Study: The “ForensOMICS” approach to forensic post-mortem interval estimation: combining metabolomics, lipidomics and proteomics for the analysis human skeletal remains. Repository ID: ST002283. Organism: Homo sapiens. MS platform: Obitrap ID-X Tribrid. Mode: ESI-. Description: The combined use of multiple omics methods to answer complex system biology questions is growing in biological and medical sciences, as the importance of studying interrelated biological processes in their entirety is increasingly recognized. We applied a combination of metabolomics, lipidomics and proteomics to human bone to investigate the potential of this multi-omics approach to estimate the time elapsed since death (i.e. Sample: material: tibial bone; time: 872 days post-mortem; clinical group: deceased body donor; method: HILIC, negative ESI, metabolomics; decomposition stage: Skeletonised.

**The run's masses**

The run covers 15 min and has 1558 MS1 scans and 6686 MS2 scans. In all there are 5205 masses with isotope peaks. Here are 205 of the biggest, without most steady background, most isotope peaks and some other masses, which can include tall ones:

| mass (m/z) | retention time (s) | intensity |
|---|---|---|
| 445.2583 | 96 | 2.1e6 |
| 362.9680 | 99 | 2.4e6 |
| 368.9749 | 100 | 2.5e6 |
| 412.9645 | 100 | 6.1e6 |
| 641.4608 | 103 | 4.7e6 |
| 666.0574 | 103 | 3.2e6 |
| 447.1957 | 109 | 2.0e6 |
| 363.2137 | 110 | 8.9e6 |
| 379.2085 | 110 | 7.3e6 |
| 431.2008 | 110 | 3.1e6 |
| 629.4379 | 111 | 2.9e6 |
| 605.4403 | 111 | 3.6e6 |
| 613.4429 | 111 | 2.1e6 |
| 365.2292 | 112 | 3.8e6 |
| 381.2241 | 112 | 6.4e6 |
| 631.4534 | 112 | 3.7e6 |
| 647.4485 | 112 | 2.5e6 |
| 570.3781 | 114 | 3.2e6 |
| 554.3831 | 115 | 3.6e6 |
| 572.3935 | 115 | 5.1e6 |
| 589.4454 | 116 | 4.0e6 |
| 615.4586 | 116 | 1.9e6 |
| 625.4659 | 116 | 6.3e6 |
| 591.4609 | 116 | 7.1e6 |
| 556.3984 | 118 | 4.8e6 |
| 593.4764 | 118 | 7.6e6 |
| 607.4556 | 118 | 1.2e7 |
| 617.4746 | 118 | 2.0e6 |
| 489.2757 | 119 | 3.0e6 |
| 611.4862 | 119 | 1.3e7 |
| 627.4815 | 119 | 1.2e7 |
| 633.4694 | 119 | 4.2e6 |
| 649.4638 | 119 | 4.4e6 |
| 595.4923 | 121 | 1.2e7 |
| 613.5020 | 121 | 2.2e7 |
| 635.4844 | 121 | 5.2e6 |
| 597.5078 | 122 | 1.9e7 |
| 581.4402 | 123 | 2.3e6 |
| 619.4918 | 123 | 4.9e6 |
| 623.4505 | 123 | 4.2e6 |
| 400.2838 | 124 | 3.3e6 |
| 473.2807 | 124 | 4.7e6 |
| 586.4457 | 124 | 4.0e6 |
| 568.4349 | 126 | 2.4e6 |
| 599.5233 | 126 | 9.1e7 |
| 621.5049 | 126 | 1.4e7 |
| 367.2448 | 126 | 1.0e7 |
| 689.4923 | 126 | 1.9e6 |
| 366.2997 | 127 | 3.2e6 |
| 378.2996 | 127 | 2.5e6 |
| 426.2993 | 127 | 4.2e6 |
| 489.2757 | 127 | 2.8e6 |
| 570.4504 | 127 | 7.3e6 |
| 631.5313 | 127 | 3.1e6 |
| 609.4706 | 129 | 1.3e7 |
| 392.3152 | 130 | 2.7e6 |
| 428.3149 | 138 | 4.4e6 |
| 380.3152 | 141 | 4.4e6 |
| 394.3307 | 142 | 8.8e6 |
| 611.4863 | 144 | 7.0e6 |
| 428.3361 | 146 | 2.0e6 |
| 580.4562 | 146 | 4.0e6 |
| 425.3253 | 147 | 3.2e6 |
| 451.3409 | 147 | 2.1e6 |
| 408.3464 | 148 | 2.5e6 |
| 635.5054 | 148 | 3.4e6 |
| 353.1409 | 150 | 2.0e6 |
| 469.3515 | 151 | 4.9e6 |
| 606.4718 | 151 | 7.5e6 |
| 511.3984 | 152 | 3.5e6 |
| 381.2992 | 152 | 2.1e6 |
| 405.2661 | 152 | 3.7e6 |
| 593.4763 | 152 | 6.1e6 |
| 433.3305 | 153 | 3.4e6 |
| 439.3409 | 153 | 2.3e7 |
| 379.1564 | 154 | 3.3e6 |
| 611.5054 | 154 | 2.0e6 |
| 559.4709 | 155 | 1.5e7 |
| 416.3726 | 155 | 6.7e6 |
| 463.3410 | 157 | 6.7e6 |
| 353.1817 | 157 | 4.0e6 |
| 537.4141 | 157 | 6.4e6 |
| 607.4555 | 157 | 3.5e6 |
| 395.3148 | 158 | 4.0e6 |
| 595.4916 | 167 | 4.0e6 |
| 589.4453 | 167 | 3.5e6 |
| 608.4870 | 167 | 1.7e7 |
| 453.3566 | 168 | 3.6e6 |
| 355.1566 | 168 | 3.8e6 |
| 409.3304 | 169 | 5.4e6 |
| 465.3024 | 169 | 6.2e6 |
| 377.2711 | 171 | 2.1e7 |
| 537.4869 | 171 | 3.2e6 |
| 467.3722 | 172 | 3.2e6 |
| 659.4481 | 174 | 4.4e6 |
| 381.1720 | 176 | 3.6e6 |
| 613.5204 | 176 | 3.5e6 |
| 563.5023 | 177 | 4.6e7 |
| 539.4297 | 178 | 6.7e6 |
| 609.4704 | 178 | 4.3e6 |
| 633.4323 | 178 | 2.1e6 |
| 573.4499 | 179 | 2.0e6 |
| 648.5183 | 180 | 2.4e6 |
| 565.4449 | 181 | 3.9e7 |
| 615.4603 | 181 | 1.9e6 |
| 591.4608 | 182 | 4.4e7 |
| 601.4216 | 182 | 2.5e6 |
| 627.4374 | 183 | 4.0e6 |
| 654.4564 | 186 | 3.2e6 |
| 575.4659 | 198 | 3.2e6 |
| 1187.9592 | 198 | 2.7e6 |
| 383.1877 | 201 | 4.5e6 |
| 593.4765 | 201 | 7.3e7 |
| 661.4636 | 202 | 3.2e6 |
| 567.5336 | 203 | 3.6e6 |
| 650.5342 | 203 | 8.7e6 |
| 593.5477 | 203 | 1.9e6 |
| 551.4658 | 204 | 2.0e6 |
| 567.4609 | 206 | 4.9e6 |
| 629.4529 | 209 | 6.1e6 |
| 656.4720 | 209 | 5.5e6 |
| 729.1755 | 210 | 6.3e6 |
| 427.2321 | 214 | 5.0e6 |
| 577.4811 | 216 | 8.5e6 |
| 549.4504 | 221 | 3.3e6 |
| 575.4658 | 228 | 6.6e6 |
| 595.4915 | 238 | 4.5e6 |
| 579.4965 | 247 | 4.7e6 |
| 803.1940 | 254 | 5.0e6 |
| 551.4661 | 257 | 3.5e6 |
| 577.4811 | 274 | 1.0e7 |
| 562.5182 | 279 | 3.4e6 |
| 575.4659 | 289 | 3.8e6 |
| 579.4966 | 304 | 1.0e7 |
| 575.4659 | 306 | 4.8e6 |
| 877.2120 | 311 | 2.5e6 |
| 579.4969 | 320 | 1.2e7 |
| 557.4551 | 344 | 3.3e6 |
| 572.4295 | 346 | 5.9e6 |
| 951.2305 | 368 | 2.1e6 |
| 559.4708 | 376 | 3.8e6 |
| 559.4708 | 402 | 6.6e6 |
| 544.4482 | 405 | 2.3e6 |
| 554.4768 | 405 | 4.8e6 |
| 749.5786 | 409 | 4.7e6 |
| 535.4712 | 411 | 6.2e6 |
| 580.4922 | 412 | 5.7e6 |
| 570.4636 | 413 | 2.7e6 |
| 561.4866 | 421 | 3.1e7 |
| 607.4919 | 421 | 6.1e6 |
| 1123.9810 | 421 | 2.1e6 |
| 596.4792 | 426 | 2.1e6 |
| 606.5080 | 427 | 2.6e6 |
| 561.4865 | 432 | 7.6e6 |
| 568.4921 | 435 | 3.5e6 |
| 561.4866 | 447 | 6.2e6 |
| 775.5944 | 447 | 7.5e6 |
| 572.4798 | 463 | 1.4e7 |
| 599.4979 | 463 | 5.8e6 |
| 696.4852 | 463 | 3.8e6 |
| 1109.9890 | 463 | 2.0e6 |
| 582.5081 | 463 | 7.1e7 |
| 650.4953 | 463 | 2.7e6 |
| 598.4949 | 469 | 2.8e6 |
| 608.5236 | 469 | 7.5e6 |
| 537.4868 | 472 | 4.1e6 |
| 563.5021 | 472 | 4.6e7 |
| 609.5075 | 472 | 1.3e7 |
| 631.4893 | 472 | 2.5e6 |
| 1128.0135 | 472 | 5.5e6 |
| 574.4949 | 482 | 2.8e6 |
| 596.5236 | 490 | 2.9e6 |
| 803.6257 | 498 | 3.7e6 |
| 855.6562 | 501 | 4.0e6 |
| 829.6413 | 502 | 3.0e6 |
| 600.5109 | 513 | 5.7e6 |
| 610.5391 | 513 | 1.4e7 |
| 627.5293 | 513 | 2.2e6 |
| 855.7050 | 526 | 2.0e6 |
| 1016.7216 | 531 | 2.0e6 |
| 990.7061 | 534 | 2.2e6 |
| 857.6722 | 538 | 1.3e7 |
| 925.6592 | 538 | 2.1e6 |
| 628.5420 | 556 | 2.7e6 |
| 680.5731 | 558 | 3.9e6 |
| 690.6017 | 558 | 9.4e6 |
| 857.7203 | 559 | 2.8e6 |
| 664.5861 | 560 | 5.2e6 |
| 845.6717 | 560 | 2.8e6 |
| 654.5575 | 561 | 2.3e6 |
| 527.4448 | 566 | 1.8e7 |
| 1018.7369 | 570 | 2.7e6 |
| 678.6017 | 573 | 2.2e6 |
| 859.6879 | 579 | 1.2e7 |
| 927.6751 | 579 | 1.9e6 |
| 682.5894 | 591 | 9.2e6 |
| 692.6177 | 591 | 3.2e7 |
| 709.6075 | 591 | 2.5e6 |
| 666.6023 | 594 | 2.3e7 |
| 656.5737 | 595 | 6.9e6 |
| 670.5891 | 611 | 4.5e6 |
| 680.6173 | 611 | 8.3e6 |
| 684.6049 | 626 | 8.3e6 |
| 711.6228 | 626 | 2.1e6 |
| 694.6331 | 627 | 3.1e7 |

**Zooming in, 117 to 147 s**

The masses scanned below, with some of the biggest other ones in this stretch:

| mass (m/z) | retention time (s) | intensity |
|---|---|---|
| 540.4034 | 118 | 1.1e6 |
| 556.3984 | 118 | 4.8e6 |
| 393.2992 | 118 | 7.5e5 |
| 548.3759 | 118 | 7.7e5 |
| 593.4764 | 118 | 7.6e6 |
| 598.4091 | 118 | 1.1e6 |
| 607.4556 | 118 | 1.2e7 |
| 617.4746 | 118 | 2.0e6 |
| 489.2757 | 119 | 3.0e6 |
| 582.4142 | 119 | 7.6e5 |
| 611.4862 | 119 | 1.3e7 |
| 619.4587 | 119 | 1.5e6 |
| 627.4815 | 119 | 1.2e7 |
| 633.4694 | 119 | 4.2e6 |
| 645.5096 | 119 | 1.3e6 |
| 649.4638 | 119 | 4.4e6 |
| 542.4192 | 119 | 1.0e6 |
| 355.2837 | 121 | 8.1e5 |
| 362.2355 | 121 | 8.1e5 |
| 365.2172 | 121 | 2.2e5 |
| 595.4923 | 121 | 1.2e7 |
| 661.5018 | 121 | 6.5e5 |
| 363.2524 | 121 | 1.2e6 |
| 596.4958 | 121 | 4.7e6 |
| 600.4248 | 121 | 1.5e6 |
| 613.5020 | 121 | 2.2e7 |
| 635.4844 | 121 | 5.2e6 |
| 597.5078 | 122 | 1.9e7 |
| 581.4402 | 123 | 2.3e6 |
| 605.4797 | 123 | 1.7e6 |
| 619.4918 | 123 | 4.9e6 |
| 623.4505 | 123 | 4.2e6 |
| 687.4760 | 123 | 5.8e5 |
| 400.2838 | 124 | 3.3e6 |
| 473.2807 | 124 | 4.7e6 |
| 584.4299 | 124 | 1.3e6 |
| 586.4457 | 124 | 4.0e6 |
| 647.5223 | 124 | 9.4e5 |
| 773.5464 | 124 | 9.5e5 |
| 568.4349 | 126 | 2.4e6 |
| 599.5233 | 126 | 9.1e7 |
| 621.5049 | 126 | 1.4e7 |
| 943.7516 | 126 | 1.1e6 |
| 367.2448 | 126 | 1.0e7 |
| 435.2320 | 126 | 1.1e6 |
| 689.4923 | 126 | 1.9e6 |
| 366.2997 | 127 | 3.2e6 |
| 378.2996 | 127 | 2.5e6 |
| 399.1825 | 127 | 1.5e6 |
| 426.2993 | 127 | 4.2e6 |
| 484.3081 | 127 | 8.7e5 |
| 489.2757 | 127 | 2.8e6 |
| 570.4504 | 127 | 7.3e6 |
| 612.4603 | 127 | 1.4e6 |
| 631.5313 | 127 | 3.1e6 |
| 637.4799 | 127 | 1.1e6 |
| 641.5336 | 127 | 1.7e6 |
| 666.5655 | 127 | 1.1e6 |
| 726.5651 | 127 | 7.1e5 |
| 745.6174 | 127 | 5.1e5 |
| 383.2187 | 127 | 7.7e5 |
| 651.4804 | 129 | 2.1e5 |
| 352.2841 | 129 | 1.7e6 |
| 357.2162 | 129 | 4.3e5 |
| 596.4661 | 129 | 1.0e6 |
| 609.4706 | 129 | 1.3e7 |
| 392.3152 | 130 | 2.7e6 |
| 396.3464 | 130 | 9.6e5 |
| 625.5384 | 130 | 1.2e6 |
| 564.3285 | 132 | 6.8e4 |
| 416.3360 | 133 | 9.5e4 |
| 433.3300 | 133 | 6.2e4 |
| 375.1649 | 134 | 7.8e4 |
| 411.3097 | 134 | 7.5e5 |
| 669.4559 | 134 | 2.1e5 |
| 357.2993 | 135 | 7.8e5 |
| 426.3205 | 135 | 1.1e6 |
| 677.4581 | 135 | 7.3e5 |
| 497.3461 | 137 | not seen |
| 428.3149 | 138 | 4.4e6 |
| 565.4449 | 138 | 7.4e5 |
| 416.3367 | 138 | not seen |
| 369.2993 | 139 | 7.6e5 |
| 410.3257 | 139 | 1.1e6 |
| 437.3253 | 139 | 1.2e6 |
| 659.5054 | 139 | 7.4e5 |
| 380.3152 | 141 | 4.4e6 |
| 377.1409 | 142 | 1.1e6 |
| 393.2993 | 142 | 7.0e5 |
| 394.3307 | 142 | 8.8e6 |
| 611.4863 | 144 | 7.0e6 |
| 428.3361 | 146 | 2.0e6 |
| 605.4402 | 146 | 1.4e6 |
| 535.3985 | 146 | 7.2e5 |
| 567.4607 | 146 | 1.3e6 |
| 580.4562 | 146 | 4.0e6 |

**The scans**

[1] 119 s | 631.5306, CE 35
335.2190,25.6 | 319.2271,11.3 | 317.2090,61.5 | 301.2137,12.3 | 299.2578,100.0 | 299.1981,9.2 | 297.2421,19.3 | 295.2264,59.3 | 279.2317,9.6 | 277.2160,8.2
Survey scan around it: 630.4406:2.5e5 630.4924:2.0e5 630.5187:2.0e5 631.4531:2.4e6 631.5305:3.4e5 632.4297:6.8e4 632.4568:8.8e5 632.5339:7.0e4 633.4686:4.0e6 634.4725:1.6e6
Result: Formula candidates: C40H71O5- 0.75. Under C40H71O5-: assigned product ions: 335.2190 C20H31O4-, 319.2271 C20H31O3-, 317.2090 C20H29O3-, 301.2137 C20H29O2-, 299.2578 C18H35O3-, 299.1981 C20H27O2-, 297.2421 C18H33O3-, 295.2264 C18H31O3-, 279.2317 C18H31O2-, 277.2160 C18H29O2-. The spectrum may be mixed.

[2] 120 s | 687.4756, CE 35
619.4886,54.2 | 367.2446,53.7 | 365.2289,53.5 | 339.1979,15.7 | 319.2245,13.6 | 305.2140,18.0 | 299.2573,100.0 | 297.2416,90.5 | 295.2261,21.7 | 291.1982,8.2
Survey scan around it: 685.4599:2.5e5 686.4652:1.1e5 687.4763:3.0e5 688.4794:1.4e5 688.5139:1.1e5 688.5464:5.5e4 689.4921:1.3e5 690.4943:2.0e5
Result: Formula candidates: C41H68O6P- 0.64. If right, neutral C41H69O6P, [M-H]-. Under C41H68O6P-: assigned product ions: 339.1979 C22H27O3-, 319.2245 C20H31O3-, 305.2140 C19H29O3-, 299.2573 C18H35O3-, 297.2416 C18H33O3-, 295.2261 C18H31O3-, 291.1982 C18H27O3-.

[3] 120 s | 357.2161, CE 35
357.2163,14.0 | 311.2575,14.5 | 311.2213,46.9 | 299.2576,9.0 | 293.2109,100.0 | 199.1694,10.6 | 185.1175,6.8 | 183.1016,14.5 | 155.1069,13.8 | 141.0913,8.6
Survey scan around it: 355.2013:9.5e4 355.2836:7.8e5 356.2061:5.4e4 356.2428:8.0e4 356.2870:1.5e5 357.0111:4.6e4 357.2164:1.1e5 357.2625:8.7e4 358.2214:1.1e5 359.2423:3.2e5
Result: Not annotated. The spectrum may be mixed.

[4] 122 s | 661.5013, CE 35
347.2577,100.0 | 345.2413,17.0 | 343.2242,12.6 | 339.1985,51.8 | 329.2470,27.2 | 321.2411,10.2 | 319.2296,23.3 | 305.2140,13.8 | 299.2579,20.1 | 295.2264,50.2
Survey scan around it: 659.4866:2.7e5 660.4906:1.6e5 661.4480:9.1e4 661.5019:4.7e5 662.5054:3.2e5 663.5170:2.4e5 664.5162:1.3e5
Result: Formula candidates: C40H69O7- 0.82; C35H69N2O9- 0.16. If right, neutral C40H70O7, [M-H]-. Under C40H69O7-: assigned ions: 347.2577 C22H35O3-, 345.2413 C22H33O3-, 343.2242 C22H31O3-, 339.1985 C22H27O3-, 329.2470 C22H33O2-, 321.2411 C20H33O3-, 319.2296 C20H31O3-, 305.2140 C19H29O3-, 299.2579 C18H35O3-, 295.2264 C18H31O3-.

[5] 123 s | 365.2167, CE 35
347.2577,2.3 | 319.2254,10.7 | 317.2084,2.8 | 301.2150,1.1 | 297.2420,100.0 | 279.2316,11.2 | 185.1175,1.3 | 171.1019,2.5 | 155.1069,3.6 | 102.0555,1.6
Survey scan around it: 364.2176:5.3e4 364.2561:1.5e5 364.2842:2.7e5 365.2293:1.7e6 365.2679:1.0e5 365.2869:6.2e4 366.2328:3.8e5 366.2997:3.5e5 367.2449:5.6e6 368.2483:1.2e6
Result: Formula candidates: C21H33O3S- 0.44. The spectrum may be mixed.

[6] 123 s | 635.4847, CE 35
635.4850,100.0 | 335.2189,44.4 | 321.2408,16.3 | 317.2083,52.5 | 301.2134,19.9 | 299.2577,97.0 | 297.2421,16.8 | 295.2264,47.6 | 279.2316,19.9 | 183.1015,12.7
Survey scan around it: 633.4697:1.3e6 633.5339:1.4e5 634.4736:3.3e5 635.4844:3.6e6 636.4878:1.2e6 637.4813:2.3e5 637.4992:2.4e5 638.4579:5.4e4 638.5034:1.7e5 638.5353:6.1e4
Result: Formula candidates: C38H67O7- 0.65; C33H67N2O9- 0.23. If right, neutral C38H68O7, [M-H]-. Under C38H67O7-: fragments: 335.2189 C20H31O4-, 321.2408 C20H33O3-, 317.2083 C20H29O3-, 301.2134 C20H29O2-, 299.2577 C18H35O3-, 297.2421 C18H33O3-, 295.2264 C18H31O3-, 279.2316 C18H31O2-, 183.1015 C10H15O3-.

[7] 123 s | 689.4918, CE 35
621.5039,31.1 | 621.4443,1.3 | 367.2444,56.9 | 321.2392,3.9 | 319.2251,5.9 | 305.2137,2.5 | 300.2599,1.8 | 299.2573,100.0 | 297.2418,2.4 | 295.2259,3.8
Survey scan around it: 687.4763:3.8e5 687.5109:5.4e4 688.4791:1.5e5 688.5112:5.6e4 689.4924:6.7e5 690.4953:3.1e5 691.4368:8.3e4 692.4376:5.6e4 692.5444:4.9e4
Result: Formula candidates: C41H70O6P- 0.76. Under C41H70O6P-: fragment formulas: 319.2251 C20H31O3-, 299.2573 C18H35O3-.

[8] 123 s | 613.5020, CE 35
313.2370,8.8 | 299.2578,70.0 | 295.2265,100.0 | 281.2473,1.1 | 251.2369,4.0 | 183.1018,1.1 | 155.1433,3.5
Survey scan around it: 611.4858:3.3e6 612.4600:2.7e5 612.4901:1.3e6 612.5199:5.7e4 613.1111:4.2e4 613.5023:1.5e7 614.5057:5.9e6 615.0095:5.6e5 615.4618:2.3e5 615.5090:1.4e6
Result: Ion formula probably C36H69O7-. Another ion of the same compound would help confirm this.
Peak formulas, by exact mass:
251.2369 = C17H31O-
295.2265 = C18H31O3-
299.2578 = C18H35O3-
313.2370 = C18H33O4-

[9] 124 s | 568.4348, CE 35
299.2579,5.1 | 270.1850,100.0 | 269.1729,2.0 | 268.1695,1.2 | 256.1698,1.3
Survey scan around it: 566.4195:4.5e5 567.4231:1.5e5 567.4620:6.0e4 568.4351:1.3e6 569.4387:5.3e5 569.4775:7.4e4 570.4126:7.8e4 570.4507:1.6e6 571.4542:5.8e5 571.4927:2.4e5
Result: Formula candidates: C36H58NO4- 0.71. If right, neutral C36H59NO4, [M-H]-. Under C36H58NO4-: peaks explained: 299.2579 C18H35O3-, 270.1850 C18H24NO-.

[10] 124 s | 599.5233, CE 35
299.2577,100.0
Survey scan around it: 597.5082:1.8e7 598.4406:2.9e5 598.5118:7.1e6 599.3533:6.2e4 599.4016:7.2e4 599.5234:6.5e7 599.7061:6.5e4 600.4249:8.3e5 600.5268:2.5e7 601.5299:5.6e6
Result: The ion is C36H71O6-. A better scan would help confirm this.
Peak formulas, by exact mass:
299.2577 = C18H35O3-

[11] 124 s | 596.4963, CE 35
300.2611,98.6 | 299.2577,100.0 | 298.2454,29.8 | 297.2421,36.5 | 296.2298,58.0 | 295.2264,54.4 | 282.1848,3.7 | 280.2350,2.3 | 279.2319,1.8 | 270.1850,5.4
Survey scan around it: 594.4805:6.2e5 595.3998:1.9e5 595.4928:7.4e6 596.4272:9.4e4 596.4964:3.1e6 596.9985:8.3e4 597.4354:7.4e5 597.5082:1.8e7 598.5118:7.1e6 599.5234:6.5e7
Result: The ion is C36H67O6-. What was isolated is the M+1 isotope of that ion.

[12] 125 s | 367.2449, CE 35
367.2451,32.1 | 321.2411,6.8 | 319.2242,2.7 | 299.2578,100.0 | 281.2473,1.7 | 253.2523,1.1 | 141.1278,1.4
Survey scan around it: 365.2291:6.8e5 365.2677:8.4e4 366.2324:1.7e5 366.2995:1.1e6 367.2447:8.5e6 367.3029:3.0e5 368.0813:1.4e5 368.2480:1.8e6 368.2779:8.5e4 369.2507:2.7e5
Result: Formula candidates: C21H35O5- 0.73.

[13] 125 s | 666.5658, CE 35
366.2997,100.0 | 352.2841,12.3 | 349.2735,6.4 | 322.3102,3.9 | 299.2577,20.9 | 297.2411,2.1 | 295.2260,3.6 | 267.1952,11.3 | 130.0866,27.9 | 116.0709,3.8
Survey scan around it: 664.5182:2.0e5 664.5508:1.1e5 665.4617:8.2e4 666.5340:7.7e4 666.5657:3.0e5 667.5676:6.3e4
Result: Formula candidates: C40H76NO6- 0.74. Under C40H76NO6-: fragments: 366.2997 C22H40NO3-, 352.2841 C21H38NO3-, 349.2735 C22H37O3-, 299.2577 C18H35O3-, 267.1952 C16H27O3-, 130.0866 C6H12NO2-.

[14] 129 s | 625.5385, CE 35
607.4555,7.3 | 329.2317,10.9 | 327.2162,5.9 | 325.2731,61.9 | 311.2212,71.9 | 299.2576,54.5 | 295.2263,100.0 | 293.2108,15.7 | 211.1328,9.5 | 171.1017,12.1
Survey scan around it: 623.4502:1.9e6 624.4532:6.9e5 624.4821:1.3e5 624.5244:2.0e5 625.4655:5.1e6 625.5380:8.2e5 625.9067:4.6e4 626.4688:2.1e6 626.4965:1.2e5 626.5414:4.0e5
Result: Formula candidates: C38H73O6- 0.72. Under C38H73O6-: assigned product ions: 329.2317 C18H33O5-, 327.2162 C18H31O5-, 325.2731 C20H37O3-, 311.2212 C18H31O4-, 299.2576 C18H35O3-, 295.2263 C18H31O3-, 293.2108 C18H29O3-, 211.1328 C12H19O3-, 171.1017 C9H15O3-. The spectrum may be mixed.

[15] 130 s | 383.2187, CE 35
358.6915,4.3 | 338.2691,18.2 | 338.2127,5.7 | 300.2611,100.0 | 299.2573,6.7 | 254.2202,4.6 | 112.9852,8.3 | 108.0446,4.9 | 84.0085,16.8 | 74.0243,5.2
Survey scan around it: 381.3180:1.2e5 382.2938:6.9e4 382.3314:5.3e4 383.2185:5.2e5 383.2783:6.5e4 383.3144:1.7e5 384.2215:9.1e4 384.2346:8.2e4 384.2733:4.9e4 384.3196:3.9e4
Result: Not annotated.

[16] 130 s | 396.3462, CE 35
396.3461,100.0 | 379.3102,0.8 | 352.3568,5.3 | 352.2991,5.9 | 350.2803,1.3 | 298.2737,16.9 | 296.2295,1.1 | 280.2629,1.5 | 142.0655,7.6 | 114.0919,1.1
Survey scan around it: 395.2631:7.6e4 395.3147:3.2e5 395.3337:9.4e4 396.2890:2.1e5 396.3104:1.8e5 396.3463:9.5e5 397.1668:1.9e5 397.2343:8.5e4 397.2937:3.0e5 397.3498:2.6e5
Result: Ion C24H46NO3-, likely [M-H]- of C24H47NO3; structure open. Likely class: Fatty Acyls.
Peak formulas, by exact mass:
114.0919 = C6H12NO-
280.2629 = C18H34NO-
298.2737 = C18H36NO2- (loss of C6H10O)
352.3568 = C23H46NO- (loss of CO2)
396.3461 = C24H46NO3- (precursor)
Possible structures for C24H47NO3 [M-H]- (probability):
CCCCCC(=O)NCCCCCCCCCCCCCCCCCC(=O)O (in silico), p=0.10
none of these, p=0.90

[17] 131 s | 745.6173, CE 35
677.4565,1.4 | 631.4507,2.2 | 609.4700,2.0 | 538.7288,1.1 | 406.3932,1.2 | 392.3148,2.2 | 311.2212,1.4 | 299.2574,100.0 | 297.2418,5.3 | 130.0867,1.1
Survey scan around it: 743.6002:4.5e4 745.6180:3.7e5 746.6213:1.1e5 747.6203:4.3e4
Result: Formula candidates: C42H86N2O6P- 0.26.

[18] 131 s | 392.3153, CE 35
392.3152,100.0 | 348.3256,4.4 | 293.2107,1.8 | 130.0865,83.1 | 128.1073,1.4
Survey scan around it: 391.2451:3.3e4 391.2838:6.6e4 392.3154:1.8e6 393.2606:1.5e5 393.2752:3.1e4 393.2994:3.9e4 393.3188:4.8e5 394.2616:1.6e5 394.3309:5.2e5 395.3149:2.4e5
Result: Probably FA 18:2 amide of leucine, C24H43NO3, as [M-H]-.
Peak formulas, by exact mass:
130.0865 = C6H12NO2-
348.3256 = C23H42NO- (loss of CO2)
392.3152 = C24H42NO3- (precursor)

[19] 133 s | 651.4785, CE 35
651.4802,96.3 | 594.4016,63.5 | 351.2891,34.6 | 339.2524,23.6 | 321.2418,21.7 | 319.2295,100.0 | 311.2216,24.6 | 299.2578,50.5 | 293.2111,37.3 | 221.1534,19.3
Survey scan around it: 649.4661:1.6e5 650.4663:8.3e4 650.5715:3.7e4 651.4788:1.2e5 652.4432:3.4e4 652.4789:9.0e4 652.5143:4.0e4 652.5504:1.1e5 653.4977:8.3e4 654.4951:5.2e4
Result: Formula candidates: C33H67N2O10- 0.11.

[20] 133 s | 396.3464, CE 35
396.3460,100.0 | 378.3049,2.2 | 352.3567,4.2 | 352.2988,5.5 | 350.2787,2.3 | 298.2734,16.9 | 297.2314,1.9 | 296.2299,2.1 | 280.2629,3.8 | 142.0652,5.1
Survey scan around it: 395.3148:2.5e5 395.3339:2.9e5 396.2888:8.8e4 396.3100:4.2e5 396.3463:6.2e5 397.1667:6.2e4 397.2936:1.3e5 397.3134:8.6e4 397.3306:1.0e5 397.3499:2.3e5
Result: Ion C24H46NO3-, likely [M-H]- of C24H47NO3; structure open. Likely class: Fatty Acyls.
Peak formulas, by exact mass:
280.2629 = C18H34NO-
298.2734 = C18H36NO2- (loss of C6H10O)
352.3567 = C23H46NO- (loss of CO2)
396.3460 = C24H46NO3- (precursor)
Possible structures for C24H47NO3 [M-H]- (probability):
CCCCCC(=O)NCCCCCCCCCCCCCCCCCC(=O)O (in silico), p=0.10
none of these, p=0.90

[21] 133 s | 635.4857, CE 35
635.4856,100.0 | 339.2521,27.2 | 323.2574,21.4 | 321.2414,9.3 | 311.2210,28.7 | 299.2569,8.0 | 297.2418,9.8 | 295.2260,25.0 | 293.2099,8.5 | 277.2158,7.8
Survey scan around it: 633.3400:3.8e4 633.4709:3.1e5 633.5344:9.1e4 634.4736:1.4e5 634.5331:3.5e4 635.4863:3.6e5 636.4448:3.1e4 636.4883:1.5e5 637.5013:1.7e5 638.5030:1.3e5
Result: Formula candidates: C38H67O7- 0.69; C33H67N2O9- 0.19. If right, neutral C38H68O7, [M-H]-. Under C38H67O7-: assigned product ions: 339.2521 C20H35O4-, 323.2574 C20H35O3-, 321.2414 C20H33O3-, 311.2210 C18H31O4-, 299.2569 C18H35O3-, 297.2418 C18H33O3-, 295.2260 C18H31O3-, 293.2099 C18H29O3-, 277.2158 C18H29O2-.

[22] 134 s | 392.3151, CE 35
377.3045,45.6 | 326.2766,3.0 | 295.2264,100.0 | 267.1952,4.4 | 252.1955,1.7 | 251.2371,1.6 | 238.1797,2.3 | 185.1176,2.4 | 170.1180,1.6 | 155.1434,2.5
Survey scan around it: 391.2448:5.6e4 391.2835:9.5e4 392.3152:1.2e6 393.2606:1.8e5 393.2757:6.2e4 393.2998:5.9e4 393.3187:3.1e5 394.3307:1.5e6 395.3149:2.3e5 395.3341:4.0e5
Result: Probably FA 18:2 amide of leucine, C24H43NO3, as [M-H]-. A better scan would help confirm this.
Peak formulas, by exact mass:
267.1952 = C16H27O3-
295.2264 = C18H31O3- (loss of C6H11N)

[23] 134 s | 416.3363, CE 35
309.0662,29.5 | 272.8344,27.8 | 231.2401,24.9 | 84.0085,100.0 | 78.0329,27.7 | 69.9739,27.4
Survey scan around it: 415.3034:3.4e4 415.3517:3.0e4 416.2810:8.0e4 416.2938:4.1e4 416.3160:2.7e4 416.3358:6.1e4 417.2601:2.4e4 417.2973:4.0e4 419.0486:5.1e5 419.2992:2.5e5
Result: Formula candidates: C23H46NO5- 0.59. If right, neutral C23H47NO5, [M-H]-. The spectrum may be mixed.

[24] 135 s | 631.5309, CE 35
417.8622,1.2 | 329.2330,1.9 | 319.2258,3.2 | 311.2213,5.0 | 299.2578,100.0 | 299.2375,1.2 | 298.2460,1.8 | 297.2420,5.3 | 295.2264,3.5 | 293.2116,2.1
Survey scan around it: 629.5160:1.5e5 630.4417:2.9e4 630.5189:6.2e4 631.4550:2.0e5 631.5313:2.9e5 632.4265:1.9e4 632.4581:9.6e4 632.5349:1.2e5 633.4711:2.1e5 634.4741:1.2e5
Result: Formula candidates: C40H71O5- 0.80. Under C40H71O5-: fragments: 311.2213 C18H31O4-, 299.2578 C18H35O3-, 297.2420 C18H33O3-.

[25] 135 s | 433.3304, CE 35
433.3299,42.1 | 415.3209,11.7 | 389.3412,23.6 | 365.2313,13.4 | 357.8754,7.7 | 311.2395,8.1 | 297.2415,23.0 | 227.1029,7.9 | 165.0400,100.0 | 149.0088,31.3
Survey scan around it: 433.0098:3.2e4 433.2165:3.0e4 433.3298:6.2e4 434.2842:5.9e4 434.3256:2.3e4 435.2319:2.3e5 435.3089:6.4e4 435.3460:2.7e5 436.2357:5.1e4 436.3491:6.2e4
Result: Ion formula probably C27H45O4-. A better scan would help confirm this. Much of the strong signal is not assigned to this ion. The spectrum may be mixed.

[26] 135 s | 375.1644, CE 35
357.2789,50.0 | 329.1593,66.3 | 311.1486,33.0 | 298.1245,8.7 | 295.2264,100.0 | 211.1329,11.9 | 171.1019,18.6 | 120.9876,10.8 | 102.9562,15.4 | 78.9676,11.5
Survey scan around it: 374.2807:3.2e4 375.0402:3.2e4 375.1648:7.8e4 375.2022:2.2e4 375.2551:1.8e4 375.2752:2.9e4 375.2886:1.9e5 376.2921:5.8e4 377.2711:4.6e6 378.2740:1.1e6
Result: Ion formula probably C17H27O9-. A better scan would help confirm this. The spectrum may be mixed.

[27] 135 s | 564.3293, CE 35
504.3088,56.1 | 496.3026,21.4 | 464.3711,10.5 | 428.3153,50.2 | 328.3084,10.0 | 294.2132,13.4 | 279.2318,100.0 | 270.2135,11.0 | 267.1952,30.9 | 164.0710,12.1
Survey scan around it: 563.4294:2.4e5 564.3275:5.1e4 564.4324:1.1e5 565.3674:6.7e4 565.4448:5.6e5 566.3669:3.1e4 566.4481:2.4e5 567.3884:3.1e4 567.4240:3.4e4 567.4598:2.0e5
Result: Probably LPC 18:2, C26H50NO7P, as [M+HCOO]-. The spectrum may be mixed.
Peak formulas, by exact mass:
164.0710 = C9H10NO2-
267.1952 = C16H27O3-
279.2318 = C18H31O2-
428.3153 = C20H47NO6P-
496.3026 = C23H47NO8P- (loss of C4H4O)
504.3088 = C25H47NO7P- (loss of C2H4O2)

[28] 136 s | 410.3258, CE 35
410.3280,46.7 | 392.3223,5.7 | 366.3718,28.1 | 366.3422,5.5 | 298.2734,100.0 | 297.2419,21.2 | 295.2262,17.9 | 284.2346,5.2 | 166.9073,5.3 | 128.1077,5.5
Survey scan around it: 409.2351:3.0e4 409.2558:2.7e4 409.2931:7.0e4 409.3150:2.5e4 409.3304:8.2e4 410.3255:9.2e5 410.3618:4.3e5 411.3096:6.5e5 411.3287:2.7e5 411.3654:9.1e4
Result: Formula candidates: C24H44NO4- 0.61. If right, neutral C24H45NO4, [M-H]-. Under C24H44NO4-: peaks explained: 298.2734 C18H36NO2-, 297.2419 C18H33O3-, 295.2262 C18H31O3-, 128.1077 C7H14NO-.

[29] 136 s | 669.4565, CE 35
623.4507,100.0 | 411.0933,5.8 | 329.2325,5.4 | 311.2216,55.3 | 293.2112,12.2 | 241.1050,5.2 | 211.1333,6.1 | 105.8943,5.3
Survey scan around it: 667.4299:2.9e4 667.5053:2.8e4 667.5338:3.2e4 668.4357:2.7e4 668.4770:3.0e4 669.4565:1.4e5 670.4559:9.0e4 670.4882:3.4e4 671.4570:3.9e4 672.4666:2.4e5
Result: Ion formula probably C37H65O10-.
Peak formulas, by exact mass:
211.1333 = C12H19O3-
241.1050 = C12H17O5-
293.2112 = C18H29O3-
311.2216 = C18H31O4-
329.2325 = C18H33O5-
623.4507 = C36H63O8- (loss of CH2O2)

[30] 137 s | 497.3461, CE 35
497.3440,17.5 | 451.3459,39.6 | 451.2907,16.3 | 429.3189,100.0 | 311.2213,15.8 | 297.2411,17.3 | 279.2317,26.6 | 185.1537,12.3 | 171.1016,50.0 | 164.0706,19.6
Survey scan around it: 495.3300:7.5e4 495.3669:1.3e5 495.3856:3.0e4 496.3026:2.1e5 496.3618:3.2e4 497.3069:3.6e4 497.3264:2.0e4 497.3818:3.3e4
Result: Ion formula probably C28H49O7-.
Peak formulas, by exact mass:
171.1016 = C9H15O3-
185.1537 = C11H21O2-
279.2317 = C18H31O2-
297.2411 = C18H33O3-
311.2213 = C18H31O4-
429.3189 = C24H45O6- (loss of C4H4O)
497.3440 = C28H49O7- (precursor)

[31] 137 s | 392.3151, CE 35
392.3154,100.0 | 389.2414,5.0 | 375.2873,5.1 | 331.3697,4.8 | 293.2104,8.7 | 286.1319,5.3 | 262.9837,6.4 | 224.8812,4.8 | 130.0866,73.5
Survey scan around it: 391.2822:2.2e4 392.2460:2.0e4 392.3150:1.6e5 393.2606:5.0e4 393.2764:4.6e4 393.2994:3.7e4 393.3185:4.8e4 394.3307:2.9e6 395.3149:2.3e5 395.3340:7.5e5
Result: Tentatively the lipid FA 18:2 amide of leucine (C24H43NO3, [M-H]-).
Peak formulas, by exact mass:
130.0866 = C6H12NO2-
293.2104 = C18H29O3- (loss of C6H13N)
375.2873 = C24H39O3- (loss of NH3)
392.3154 = C24H42NO3- (precursor)

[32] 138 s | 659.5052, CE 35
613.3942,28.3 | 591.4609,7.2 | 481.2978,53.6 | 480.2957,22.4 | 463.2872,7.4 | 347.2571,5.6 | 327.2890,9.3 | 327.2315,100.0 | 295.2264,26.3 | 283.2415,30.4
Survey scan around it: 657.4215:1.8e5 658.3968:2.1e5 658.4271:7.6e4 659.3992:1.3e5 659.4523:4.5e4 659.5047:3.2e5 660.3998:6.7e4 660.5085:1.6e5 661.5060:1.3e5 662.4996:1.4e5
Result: Probably PE-Cer 34:1;O2, C36H73N2O6P, as [M-H]-. A better scan would help confirm this.
Peak formulas, by exact mass:
283.2415 = C21H31-
295.2264 = C18H31O3-
591.4609 = C35H64N2O3P-

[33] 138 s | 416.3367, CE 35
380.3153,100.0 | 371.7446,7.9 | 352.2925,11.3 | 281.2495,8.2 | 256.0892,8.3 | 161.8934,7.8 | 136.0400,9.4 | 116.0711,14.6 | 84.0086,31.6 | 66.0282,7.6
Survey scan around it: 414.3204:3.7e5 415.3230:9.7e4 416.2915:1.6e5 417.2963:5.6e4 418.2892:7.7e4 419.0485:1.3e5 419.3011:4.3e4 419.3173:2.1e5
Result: Mass differences fit 2 H2O to 380.3153. Formula candidates: C23H46NO5- 0.67. Under C23H46NO5-: assigned product ions: 380.3153 C23H42NO3-, 281.2495 C18H33O2-, 136.0400 C7H6NO2-, 116.0711 C5H10NO2-, 84.0086 C3H2NO2-.

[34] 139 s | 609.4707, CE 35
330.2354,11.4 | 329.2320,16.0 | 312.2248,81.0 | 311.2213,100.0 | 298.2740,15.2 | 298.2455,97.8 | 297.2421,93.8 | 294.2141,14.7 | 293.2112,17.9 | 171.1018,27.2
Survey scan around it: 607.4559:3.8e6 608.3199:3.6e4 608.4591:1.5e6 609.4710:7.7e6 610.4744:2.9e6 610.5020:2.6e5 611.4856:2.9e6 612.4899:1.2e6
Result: Ion formula probably C36H65O7-.
Peak formulas, by exact mass:
171.1018 = C9H15O3-
293.2112 = C18H29O3-
297.2421 = C18H33O3-
311.2213 = C18H31O4-
329.2320 = C18H33O5-

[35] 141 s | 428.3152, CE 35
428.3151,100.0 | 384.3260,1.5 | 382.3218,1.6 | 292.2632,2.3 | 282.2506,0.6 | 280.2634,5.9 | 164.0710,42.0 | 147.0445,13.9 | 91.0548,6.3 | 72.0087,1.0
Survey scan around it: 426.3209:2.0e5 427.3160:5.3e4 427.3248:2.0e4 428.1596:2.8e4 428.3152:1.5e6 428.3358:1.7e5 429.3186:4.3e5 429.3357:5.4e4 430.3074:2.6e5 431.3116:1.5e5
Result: Tentatively the lipid FA 18:1 amide of phenylalanine (C27H43NO3, [M-H]-).
Peak formulas, by exact mass:
91.0548 = C7H7-
147.0445 = C9H7O2-
164.0710 = C9H10NO2-
280.2634 = C18H34NO-
292.2632 = C19H34NO-
428.3151 = C27H42NO3- (precursor)

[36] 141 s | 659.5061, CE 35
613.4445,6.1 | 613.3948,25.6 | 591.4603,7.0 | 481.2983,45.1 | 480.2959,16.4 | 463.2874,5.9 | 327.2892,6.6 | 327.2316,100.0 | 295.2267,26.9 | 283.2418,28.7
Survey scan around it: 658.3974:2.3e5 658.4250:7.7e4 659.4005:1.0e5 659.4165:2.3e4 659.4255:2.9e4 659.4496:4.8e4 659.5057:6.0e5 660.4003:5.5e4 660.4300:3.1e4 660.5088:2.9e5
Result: Ion formula probably C36H72N2O6P-. A better scan would help confirm this.
Peak formulas, by exact mass:
283.2418 = C21H31-
295.2267 = C18H31O3-
591.4603 = C35H64N2O3P-

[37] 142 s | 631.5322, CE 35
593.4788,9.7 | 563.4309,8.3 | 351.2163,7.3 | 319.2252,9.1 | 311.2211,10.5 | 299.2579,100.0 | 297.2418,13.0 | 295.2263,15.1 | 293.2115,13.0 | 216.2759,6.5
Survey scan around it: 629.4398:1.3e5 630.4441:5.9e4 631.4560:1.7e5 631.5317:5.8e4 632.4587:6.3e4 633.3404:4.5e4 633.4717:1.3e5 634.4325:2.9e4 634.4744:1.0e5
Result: Formula candidates: C40H71O5- 0.38. The spectrum may be mixed.

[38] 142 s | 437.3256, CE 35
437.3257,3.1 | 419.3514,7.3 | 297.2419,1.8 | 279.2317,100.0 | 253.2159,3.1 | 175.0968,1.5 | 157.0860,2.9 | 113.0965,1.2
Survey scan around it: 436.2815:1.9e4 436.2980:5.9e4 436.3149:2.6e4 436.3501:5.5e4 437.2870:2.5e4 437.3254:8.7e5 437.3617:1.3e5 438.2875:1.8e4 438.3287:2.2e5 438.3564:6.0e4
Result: Ion formula probably C26H45O5-.
Peak formulas, by exact mass:
279.2317 = C18H31O2-
437.3257 = C26H45O5- (precursor)

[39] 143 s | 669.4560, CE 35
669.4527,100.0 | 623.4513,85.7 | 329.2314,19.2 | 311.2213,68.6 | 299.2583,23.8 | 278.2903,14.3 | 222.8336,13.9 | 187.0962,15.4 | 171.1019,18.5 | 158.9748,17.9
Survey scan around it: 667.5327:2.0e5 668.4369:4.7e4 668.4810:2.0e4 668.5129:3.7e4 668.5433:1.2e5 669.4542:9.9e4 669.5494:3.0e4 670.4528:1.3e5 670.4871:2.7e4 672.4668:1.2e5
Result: Mass differences fit CH2O2 to 623.4513.

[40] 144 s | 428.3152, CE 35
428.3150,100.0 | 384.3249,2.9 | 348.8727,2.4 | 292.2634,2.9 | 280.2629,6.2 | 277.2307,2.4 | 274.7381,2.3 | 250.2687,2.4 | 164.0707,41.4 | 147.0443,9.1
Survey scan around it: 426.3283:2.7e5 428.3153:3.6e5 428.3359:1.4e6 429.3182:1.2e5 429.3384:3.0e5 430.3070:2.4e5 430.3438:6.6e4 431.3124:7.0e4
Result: Tentatively the lipid FA 18:1 amide of phenylalanine (C27H43NO3, [M-H]-). The spectrum may be mixed.
Peak formulas, by exact mass:
147.0443 = C9H7O2-
164.0707 = C9H10NO2-
280.2629 = C18H34NO-
292.2634 = C19H34NO-
384.3249 = C26H42NO- (loss of CO2)
428.3150 = C27H42NO3- (precursor)

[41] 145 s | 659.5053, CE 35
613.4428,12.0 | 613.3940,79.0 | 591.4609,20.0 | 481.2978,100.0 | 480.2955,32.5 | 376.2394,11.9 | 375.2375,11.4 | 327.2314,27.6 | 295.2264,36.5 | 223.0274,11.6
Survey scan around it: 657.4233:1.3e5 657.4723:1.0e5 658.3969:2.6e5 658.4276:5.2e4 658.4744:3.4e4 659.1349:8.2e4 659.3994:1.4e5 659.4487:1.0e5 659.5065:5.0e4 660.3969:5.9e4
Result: Ion formula probably C36H72N2O6P-. A better scan would help confirm this. Much of the strong signal is not assigned to this ion. The spectrum may be mixed.

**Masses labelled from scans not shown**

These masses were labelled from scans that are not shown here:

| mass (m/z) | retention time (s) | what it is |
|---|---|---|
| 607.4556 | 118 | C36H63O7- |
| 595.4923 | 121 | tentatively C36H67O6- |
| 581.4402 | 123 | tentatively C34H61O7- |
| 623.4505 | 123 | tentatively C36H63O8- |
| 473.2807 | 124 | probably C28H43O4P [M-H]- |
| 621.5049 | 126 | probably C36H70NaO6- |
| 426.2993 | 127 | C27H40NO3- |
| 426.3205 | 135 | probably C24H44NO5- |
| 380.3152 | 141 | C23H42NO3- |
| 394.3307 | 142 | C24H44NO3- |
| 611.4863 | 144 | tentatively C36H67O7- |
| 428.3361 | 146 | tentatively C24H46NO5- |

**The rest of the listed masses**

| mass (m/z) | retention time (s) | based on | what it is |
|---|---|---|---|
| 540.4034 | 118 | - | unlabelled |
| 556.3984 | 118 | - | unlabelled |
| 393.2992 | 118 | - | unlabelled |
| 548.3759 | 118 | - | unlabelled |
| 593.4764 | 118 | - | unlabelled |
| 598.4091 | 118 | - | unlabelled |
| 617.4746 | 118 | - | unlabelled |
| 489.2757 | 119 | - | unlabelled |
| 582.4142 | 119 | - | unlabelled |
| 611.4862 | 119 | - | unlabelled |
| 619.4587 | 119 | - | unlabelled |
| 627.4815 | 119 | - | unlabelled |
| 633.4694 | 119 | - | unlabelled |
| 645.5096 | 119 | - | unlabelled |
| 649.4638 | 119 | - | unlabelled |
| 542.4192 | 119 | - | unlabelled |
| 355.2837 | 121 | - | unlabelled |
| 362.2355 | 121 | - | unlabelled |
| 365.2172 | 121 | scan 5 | unlabelled |
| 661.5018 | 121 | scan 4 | unlabelled |
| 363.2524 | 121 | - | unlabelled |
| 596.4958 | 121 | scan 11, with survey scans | probably an isotope peak of 595.4923 |
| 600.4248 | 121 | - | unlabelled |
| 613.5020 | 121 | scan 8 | tentatively C36H69O7- |
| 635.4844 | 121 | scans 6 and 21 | unlabelled |
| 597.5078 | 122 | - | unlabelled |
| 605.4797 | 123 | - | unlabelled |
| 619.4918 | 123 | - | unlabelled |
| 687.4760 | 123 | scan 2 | unlabelled |
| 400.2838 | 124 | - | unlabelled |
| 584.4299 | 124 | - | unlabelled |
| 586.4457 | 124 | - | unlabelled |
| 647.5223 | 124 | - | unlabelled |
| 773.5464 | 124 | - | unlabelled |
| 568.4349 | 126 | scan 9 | unlabelled |
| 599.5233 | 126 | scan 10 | probably C36H71O6- |
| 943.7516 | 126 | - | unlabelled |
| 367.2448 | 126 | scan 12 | unlabelled |
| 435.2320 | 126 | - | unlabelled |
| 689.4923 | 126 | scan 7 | unlabelled |
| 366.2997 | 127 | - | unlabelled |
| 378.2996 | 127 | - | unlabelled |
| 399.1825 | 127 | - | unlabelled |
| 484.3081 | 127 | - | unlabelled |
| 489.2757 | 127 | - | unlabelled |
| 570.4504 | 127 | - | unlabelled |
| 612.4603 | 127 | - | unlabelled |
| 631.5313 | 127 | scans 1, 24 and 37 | unlabelled |
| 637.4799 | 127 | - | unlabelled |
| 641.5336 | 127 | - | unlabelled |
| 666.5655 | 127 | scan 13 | unlabelled |
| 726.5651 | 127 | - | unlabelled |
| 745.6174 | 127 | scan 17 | unlabelled |
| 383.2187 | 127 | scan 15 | unlabelled |
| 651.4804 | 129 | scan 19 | unlabelled |
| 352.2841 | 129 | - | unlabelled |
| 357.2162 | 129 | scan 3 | unlabelled |
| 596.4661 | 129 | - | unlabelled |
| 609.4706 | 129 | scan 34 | tentatively C36H65O7- |
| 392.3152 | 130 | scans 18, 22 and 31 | likely FA 18:2 amide of leucine, C24H43NO3 [M-H]- |
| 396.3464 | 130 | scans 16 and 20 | probably C24H47NO3 [M-H]- |
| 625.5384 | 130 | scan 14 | unlabelled |
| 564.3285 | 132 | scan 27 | likely LPC 18:2, C26H50NO7P [M+HCOO]- (the spectrum may be mixed) |
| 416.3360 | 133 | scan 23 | unlabelled |
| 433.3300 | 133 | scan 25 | tentatively C27H45O4- (the spectrum may be mixed) |
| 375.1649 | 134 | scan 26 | tentatively C17H27O9- (the spectrum may be mixed) |
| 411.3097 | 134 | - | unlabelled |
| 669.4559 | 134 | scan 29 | tentatively C37H65O10- |
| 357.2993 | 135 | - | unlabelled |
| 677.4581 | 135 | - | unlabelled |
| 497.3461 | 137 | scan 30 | tentatively C28H49O7- (not in the survey scan, so doubtful) |
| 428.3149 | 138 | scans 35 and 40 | tentatively FA 18:1 amide of phenylalanine, C27H43NO3 [M-H]- |
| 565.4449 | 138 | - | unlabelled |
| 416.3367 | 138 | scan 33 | unlabelled |
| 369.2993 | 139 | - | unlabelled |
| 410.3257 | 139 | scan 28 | unlabelled |
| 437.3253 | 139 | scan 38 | tentatively C26H45O5- |
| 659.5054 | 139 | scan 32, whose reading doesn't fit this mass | unlabelled |
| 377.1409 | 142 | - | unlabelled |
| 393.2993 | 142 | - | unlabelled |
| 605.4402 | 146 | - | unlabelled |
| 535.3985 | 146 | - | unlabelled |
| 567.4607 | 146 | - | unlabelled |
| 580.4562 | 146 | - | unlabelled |